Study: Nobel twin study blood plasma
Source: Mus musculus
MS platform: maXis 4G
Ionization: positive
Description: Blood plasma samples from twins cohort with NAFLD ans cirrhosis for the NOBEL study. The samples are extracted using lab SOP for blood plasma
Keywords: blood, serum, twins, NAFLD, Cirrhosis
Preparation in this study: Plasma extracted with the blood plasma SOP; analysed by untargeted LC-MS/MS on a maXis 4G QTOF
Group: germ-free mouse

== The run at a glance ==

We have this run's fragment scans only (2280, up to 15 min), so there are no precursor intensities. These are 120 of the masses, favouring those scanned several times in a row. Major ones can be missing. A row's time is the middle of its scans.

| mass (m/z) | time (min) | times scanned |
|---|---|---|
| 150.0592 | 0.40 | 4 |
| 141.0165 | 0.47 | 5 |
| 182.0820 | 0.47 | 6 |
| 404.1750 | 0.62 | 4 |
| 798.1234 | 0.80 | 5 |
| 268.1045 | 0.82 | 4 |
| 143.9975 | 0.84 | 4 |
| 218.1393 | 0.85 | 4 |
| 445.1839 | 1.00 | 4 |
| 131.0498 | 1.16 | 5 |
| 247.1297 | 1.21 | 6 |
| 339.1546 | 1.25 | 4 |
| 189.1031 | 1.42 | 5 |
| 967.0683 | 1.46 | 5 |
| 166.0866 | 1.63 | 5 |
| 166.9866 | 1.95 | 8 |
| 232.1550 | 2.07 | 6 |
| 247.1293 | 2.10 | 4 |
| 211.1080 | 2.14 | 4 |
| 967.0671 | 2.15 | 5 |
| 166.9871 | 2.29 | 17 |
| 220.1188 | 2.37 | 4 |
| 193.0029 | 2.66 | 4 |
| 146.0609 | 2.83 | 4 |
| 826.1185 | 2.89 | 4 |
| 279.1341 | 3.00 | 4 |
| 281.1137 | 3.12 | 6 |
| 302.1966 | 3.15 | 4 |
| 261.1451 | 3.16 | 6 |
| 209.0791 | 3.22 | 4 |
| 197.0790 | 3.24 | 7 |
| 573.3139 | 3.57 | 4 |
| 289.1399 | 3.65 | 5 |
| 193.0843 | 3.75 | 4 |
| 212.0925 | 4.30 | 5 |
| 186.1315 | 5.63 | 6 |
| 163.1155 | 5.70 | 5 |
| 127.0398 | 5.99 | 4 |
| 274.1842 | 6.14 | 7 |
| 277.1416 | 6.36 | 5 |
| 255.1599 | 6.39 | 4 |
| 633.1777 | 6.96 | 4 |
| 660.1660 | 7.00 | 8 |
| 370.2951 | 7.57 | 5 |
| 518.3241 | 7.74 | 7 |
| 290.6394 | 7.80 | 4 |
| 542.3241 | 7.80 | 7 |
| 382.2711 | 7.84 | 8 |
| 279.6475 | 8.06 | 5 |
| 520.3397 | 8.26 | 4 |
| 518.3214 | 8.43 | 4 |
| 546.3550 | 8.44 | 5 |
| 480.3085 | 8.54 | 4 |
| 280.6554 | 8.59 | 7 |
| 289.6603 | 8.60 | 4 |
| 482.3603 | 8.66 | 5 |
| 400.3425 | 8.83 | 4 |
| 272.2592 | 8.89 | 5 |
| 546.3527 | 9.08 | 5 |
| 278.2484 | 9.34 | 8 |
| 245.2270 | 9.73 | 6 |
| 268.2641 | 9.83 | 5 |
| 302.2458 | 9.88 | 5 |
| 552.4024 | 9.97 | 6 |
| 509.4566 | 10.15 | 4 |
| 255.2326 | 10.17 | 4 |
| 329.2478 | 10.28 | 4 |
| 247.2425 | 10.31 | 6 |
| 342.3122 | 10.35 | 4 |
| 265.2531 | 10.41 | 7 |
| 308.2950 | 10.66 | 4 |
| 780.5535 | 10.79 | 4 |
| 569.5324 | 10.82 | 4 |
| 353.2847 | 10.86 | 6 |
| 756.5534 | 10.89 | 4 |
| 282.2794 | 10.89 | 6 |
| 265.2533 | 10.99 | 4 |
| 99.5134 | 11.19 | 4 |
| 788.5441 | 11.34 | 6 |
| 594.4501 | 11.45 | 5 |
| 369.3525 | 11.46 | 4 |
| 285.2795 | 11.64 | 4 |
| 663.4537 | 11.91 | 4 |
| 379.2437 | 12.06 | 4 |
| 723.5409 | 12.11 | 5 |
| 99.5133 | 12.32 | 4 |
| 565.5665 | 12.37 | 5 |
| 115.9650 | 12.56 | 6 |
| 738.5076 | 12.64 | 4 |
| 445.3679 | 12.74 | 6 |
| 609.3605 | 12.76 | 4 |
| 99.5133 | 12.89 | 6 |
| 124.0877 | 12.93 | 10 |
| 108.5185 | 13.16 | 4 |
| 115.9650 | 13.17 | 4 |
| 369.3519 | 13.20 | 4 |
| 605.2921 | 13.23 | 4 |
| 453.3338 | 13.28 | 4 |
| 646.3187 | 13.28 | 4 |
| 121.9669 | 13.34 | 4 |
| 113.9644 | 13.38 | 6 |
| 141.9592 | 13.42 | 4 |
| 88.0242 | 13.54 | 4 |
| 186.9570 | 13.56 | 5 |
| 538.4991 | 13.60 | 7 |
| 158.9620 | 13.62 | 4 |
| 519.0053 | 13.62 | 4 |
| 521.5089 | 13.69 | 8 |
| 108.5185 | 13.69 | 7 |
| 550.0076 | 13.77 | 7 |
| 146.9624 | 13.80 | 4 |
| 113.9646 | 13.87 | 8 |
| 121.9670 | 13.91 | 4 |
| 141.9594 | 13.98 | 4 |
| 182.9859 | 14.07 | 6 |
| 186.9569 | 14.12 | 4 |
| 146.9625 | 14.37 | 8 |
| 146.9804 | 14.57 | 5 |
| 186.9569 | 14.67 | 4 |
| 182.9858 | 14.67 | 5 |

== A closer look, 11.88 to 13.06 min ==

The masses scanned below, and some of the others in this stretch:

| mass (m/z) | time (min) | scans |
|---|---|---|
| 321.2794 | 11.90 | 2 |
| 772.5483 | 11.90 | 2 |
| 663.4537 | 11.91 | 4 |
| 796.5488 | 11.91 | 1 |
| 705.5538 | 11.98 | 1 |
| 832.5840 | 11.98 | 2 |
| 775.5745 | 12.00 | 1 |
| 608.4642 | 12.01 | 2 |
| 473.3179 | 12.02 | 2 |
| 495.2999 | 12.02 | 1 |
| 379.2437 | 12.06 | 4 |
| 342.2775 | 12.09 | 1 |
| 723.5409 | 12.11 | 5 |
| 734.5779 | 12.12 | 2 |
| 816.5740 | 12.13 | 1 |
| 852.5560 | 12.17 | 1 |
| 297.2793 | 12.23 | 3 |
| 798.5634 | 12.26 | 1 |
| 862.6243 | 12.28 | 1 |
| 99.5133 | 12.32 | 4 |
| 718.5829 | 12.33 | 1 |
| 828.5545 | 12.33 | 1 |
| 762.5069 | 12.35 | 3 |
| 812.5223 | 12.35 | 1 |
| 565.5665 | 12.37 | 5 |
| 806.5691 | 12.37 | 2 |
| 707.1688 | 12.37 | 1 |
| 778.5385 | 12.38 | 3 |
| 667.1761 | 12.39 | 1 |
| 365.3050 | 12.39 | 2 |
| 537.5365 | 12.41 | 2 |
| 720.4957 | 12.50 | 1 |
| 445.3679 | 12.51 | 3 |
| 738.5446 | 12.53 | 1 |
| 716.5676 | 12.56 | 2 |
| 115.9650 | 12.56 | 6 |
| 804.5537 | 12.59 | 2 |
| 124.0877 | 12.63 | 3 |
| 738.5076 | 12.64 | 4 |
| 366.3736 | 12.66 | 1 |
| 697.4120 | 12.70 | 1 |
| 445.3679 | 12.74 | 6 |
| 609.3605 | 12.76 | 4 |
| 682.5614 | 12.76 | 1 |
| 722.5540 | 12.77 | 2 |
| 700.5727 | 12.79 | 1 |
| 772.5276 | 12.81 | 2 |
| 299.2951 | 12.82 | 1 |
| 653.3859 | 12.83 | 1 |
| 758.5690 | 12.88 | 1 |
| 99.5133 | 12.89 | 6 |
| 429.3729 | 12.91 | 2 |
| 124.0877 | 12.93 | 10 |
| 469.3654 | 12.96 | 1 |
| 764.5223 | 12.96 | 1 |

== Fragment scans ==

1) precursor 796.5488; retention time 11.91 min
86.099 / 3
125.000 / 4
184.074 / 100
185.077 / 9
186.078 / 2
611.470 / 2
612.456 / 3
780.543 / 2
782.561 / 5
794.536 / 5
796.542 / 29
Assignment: Fragment formulas: 184.074 C5H15NO4P+, 125.000 C2H6O4P+. Ion C44H79NO9P+, likely [M+H]+ of C44H78NO9P; structure open. Likely class: Glycerophospholipids.

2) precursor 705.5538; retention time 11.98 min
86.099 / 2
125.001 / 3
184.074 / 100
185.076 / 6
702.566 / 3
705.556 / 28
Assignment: Best ion formula, uncertain: C38H78N2O7P+. This scan alone may not settle the call.

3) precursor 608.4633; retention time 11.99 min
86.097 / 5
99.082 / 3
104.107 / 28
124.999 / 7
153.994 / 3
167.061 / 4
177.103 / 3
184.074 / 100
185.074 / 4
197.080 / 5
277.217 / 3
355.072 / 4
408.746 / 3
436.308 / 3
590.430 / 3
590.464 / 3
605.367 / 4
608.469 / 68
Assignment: Fragment formulas: 184.074 C5H15NO4P+, 104.107 C5H14NO+, 86.097 C5H12N+. Fragments are those of a lysophosphatidylcholine. Mass fits LPC 24:0, C32H66NO7P, as [M+H]+.

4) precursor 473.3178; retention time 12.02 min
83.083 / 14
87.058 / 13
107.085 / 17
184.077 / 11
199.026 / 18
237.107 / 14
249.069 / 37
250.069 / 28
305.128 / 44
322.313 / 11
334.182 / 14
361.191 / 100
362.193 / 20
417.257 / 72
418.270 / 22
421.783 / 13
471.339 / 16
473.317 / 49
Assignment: Mass differences fit C4H8 to 417.257. Composition C29H46O3P+; not identified further. This scan alone may not settle the call.

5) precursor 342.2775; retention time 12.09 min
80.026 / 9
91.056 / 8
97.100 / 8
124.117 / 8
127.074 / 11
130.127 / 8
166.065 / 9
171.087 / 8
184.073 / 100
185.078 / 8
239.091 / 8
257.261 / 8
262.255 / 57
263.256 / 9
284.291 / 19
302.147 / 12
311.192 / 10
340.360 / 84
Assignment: No confident match or formula.

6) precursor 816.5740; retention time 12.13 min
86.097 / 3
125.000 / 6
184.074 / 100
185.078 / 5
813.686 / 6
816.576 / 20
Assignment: Assigned product ions: 184.074 C5H15NO4P+, 125.000 C2H6O4P+. Probably PC 36:3;O2, C44H82NO10P, as [M+H]+.

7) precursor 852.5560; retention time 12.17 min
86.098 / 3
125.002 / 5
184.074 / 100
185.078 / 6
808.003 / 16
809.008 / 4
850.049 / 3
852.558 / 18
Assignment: PC 42:11, C50H78NO8P, [M+H]+; phosphatidylcholine by its class-specific fragments.

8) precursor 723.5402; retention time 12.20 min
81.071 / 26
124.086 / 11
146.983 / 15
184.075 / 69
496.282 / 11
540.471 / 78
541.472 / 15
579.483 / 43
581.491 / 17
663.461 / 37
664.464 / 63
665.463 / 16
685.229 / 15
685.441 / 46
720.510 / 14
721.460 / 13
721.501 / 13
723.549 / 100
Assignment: Assigned product ions: 146.983 C2H5NaO4P+, 81.071 C6H9+. Ion C39H77N2NaO6P+, likely [M+Na]+ of C39H77N2O6P; structure open.

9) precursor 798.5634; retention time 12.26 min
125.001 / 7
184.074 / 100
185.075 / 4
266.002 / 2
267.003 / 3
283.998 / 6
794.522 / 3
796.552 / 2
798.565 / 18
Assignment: Assigned ions: 184.074 C5H15NO4P+, 125.001 C2H6O4P+. Ion C44H81NO9P+, likely [M+H]+ of C44H80NO9P; structure open. Likely class: Glycerophospholipids.

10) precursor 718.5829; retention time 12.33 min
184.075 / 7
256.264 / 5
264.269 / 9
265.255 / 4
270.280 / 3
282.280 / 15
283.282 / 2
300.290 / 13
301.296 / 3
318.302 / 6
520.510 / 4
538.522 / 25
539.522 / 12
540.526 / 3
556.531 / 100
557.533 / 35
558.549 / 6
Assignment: Peaks explained: 556.531 C34H70NO4+, 538.522 C34H68NO3+, 300.290 C18H38NO2+, 282.280 C18H36NO+. Lipid HexCer 34:0;O3 (C40H79NO9, [M+H]+); chains and positions are not fixed.

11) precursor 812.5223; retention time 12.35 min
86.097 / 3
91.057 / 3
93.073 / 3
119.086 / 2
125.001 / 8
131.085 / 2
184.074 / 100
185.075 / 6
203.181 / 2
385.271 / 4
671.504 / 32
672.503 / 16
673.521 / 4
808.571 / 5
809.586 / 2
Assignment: Assigned ions: 672.503 C44H66NO4+, 184.074 C5H15NO4P+. Composition C47H75NO8P+; not identified further. Likely class: Glycerophospholipids.

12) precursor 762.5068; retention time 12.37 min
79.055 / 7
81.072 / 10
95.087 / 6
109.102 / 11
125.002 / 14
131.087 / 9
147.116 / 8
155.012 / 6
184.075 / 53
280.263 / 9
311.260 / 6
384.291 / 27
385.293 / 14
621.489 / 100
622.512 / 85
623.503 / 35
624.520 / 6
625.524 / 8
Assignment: Fragments: 625.524 C41H69O4+, 184.075 C5H15NO4P+, 131.087 C10H11+, 109.102 C8H13+. Composition C43H73NO8P+; not identified further.

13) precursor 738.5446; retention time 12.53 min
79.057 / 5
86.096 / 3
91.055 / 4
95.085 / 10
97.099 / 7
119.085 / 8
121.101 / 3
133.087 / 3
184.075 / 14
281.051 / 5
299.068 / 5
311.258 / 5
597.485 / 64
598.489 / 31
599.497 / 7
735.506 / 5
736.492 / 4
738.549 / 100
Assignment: Fragments: 184.075 C5H15NO4P+, 95.085 C7H11+. Best ion formula, uncertain: C42H77NO7P+. Likely class: Glycerophospholipids.

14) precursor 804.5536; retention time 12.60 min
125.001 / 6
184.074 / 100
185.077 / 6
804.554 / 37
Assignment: Assigned product ions: 184.074 C5H15NO4P+, 125.001 C2H6O4P+. PC 38:7, C46H78NO8P, [M+H]+; phosphatidylcholine by its class-specific fragments. Sum composition; the individual chains are not resolved.

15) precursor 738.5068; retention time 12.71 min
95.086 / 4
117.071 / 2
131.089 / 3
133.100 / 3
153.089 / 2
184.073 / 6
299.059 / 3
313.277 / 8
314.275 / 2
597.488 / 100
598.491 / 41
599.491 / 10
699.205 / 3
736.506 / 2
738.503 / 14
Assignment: Composition C41H73NO8P+; not identified further.

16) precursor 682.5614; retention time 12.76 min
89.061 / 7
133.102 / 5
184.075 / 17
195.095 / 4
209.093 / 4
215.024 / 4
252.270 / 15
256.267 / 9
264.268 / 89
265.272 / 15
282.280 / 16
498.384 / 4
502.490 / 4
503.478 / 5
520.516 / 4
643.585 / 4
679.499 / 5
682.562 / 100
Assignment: Composition C40H76NO7+; not identified further.

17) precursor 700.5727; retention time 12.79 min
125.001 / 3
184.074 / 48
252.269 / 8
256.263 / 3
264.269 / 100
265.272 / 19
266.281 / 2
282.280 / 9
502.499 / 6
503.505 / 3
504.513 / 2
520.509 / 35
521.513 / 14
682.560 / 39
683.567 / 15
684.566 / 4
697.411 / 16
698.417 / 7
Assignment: Fragment formulas: 282.280 C18H36NO+, 252.269 C17H34N+. Fragments are those of a hexosylceramide. Mass fits HexCer 18:1;O2/16:0, C40H77NO8, as [M+H]+.

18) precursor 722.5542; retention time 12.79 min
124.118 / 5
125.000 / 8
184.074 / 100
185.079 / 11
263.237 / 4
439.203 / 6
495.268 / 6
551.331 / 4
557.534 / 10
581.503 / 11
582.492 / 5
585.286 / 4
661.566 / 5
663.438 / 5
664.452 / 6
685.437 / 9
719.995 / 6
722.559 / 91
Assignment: Comes out with scan 17, and together they fit one molecule, C40H77NO8, as [M+H]+ there and [M+Na]+ here. Going by this scan only: Candidate ion formulas, none certain: C40H77NNaO8+, score 0.09.

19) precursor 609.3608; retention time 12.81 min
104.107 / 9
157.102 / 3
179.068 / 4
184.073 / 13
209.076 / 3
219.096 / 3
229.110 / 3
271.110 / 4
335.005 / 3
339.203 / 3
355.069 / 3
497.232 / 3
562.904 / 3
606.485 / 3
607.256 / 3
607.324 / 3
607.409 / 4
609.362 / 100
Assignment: Small ions: 157.102 C12H13+.

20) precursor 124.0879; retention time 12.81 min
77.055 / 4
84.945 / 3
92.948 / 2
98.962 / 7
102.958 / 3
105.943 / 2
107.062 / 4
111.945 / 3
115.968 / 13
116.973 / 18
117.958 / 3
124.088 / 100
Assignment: Mass differences fit NH3 to 107.062. Small ions: 107.062 C6H7N2+.

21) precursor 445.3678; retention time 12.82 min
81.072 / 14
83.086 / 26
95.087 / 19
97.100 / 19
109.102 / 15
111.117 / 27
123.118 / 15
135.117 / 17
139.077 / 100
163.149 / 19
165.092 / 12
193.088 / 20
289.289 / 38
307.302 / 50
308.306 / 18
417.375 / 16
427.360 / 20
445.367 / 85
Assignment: Mass differences fit H2O to 427.360, CO to 417.375. Small ions: 163.149 C12H19+, 139.077 C8H11O2+, 123.118 C9H15+, 111.117 C8H15+, 83.086 C6H11+.

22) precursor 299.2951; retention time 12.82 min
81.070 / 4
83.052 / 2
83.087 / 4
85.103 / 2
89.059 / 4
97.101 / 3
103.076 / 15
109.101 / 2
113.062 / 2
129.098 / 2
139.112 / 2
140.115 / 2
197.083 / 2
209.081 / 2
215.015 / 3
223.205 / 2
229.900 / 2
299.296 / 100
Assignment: Peaks explained: 103.076 C5H11O2+, 97.101 C7H13+, 83.087 C6H11+, 81.070 C6H9+. Ion C19H39O2+, likely [M+H]+ of C19H38O2; structure open.
Candidates for C19H38O2 [M+H]+, with the chance of each: Methyl stearate, CCCCCCCCCCCCCCCCCC(=O)OC: 46%; FA 19:0, CCCCCCCCCCCCCCCCCCC(=O)O: 4%; none of these: 50%

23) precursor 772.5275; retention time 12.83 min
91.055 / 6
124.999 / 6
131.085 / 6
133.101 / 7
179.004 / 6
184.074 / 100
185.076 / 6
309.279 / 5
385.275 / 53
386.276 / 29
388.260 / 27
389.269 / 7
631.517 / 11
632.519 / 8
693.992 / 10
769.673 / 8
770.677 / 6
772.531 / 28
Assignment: Fragments: 632.519 C39H71NO3P+, 184.074 C5H15NO4P+. Composition C45H75NO7P+; not identified further. Likely class: Glycerophospholipids.

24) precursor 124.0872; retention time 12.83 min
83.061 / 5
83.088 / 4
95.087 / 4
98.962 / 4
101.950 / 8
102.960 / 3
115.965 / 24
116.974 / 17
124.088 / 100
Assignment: Reads as inorganic or metal-containing ion.

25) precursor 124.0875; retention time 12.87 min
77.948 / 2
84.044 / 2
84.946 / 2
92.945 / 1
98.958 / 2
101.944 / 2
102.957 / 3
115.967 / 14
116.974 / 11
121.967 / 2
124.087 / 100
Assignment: Best ion formula, uncertain: C6H10N3+.

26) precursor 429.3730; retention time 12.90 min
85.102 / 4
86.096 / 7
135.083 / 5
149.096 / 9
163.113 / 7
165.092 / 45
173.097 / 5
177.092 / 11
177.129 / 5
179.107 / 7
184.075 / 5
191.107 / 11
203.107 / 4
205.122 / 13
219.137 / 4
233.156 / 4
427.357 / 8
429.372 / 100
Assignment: Small ions: 163.113 C11H15O+, 86.096 C5H12N+, 85.102 C6H13+.

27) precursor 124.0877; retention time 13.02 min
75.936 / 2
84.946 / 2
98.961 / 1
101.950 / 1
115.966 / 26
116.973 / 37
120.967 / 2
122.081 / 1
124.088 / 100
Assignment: Best ion formula, uncertain: C6H10N3+.

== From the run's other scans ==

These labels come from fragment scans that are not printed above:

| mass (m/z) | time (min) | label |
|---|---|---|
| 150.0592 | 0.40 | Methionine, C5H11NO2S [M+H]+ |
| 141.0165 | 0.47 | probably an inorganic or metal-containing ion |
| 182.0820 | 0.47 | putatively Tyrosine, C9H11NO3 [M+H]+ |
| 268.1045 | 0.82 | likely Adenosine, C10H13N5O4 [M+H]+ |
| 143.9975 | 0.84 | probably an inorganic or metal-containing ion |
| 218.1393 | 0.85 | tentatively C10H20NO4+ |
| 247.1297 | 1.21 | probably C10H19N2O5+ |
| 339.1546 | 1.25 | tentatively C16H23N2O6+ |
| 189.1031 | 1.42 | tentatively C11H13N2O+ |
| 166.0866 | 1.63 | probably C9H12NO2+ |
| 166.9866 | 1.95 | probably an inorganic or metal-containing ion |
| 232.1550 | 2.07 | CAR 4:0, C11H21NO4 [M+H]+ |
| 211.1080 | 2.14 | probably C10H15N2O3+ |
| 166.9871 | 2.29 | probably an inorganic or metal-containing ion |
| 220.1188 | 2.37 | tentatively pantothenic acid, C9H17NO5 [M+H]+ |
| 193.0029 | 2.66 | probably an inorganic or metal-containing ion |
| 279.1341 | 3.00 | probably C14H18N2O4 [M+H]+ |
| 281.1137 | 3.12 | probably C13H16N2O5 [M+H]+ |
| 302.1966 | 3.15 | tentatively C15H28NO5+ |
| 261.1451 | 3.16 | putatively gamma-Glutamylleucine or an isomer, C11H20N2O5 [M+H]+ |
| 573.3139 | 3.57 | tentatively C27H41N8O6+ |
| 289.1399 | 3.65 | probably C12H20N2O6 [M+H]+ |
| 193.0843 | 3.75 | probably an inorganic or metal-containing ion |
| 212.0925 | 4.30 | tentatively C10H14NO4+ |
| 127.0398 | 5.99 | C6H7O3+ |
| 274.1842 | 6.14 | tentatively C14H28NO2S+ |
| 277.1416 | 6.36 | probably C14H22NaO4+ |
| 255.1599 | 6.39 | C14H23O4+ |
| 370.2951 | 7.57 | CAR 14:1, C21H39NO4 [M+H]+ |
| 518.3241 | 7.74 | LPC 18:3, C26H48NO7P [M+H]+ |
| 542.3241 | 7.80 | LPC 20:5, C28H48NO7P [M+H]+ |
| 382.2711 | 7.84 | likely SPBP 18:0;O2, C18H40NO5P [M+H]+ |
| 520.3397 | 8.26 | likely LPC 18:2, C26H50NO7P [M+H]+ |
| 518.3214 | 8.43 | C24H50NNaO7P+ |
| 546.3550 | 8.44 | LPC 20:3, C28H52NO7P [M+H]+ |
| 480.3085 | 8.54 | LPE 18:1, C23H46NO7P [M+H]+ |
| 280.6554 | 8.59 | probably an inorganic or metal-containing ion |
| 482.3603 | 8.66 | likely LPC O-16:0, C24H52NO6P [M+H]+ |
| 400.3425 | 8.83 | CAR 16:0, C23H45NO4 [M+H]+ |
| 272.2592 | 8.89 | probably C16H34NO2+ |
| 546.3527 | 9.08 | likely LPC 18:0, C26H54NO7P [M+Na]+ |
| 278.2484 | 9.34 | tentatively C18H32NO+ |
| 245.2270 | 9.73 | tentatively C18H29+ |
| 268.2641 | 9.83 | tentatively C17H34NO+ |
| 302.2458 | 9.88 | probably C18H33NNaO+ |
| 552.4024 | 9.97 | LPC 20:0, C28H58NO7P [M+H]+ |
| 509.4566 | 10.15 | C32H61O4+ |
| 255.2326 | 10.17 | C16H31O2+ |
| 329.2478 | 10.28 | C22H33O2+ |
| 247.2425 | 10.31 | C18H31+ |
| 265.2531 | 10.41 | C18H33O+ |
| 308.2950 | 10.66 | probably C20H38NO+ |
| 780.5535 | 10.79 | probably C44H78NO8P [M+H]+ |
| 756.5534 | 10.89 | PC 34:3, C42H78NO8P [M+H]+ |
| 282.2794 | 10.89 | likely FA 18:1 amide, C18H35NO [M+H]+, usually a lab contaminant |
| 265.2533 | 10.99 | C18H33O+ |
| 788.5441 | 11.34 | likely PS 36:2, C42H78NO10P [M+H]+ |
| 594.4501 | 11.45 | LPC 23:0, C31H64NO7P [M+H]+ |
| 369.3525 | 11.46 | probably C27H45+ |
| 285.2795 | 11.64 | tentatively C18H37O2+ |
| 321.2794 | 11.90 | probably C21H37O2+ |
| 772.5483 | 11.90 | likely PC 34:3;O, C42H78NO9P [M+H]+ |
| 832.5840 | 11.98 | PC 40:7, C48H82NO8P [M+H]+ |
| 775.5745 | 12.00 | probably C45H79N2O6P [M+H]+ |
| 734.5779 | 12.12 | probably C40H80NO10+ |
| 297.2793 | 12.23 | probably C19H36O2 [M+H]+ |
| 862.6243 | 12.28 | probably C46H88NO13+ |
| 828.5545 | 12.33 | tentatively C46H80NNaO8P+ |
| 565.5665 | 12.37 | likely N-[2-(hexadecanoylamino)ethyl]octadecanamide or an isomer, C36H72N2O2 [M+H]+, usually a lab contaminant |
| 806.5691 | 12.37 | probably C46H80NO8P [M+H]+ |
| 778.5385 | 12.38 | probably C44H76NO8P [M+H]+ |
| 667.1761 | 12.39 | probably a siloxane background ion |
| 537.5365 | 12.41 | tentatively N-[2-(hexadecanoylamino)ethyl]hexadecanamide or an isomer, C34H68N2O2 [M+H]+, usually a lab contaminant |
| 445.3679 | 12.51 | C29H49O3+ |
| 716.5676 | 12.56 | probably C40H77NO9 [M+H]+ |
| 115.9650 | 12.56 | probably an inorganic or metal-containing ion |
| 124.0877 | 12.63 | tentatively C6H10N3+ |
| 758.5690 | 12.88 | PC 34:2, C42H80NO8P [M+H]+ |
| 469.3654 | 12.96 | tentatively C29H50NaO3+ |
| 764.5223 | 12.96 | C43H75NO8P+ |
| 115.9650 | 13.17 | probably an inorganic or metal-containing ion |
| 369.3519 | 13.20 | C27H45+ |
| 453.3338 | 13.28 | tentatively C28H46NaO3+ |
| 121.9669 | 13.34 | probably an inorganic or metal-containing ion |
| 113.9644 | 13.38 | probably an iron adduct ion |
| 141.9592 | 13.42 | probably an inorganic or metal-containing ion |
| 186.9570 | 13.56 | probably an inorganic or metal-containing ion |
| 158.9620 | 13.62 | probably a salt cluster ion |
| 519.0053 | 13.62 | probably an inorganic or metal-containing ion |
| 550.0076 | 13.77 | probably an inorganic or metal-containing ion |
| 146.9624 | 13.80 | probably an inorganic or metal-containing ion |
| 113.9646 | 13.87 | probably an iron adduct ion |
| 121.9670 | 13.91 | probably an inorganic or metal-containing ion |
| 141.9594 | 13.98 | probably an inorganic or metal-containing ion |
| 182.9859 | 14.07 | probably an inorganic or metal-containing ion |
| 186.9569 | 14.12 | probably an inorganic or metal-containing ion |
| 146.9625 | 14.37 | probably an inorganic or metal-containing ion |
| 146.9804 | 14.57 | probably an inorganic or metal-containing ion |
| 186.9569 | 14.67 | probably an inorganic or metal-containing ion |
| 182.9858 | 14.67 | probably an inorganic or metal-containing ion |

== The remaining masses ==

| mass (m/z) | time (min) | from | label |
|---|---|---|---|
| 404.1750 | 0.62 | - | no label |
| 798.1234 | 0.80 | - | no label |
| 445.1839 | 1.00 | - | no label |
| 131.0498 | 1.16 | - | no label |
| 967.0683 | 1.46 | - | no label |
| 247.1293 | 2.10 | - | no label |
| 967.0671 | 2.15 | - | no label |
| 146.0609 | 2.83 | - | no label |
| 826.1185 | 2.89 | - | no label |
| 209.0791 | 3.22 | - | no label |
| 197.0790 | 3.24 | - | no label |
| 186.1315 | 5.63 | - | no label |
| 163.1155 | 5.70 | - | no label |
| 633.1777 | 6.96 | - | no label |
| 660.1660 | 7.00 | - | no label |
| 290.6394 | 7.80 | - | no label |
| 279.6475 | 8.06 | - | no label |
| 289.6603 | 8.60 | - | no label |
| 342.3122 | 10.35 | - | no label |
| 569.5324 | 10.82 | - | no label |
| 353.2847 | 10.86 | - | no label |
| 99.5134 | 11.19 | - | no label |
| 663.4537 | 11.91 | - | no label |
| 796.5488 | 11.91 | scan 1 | probably C44H78NO9P [M+H]+ |
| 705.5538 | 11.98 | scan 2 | tentatively C38H78N2O7P+ |
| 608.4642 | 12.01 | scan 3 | LPC 24:0, C32H66NO7P [M+H]+ |
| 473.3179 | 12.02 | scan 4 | probably C29H46O3P+ |
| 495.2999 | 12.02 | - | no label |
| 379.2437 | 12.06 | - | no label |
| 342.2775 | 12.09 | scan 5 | no label |
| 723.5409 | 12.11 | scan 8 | probably C39H77N2O6P [M+Na]+ |
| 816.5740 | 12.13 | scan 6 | likely PC 36:3;O2, C44H82NO10P [M+H]+ |
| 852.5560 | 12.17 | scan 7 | PC 42:11, C50H78NO8P [M+H]+ |
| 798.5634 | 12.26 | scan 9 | probably C44H80NO9P [M+H]+ |
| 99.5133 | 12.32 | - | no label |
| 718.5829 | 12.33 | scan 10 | HexCer 34:0;O3, C40H79NO9 [M+H]+ |
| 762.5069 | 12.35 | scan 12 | probably C43H73NO8P+ |
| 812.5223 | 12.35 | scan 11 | C47H75NO8P+ |
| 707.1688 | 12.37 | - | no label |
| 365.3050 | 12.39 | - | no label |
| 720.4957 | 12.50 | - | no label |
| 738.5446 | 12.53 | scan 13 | tentatively C42H77NO7P+ |
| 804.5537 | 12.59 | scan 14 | PC 38:7, C46H78NO8P [M+H]+ |
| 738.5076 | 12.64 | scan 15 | probably C41H73NO8P+ |
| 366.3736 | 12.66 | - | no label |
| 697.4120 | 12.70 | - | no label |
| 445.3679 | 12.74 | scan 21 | no label |
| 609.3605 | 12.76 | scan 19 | no label |
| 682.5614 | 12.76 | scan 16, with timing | probably [M+H-H2O]+ of the molecule that gives 700.5727 (HexCer 18:1;O2/16:0) |
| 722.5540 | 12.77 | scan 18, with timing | probably [M+Na]+ of the molecule that gives 700.5727 (HexCer 18:1;O2/16:0) |
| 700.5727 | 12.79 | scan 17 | HexCer 18:1;O2/16:0, C40H77NO8 [M+H]+ |
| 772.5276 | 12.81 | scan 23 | C45H75NO7P+ |
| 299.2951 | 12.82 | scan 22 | probably C19H38O2 [M+H]+ |
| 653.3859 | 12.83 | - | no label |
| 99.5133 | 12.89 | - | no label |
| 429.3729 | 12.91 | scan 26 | no label |
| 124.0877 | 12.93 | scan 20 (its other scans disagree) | no label |
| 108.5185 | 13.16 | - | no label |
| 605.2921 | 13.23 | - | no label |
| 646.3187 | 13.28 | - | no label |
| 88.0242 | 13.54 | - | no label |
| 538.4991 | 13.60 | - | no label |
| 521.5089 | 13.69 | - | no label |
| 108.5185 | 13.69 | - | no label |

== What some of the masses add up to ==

- At 12.79 min, 3 masses probably come from one molecule, HexCer 18:1;O2/16:0 (C40H77NO8): 700.5727 [M+H]+, 722.5540 [M+Na]+ and 682.5614 [M+H-H2O]+.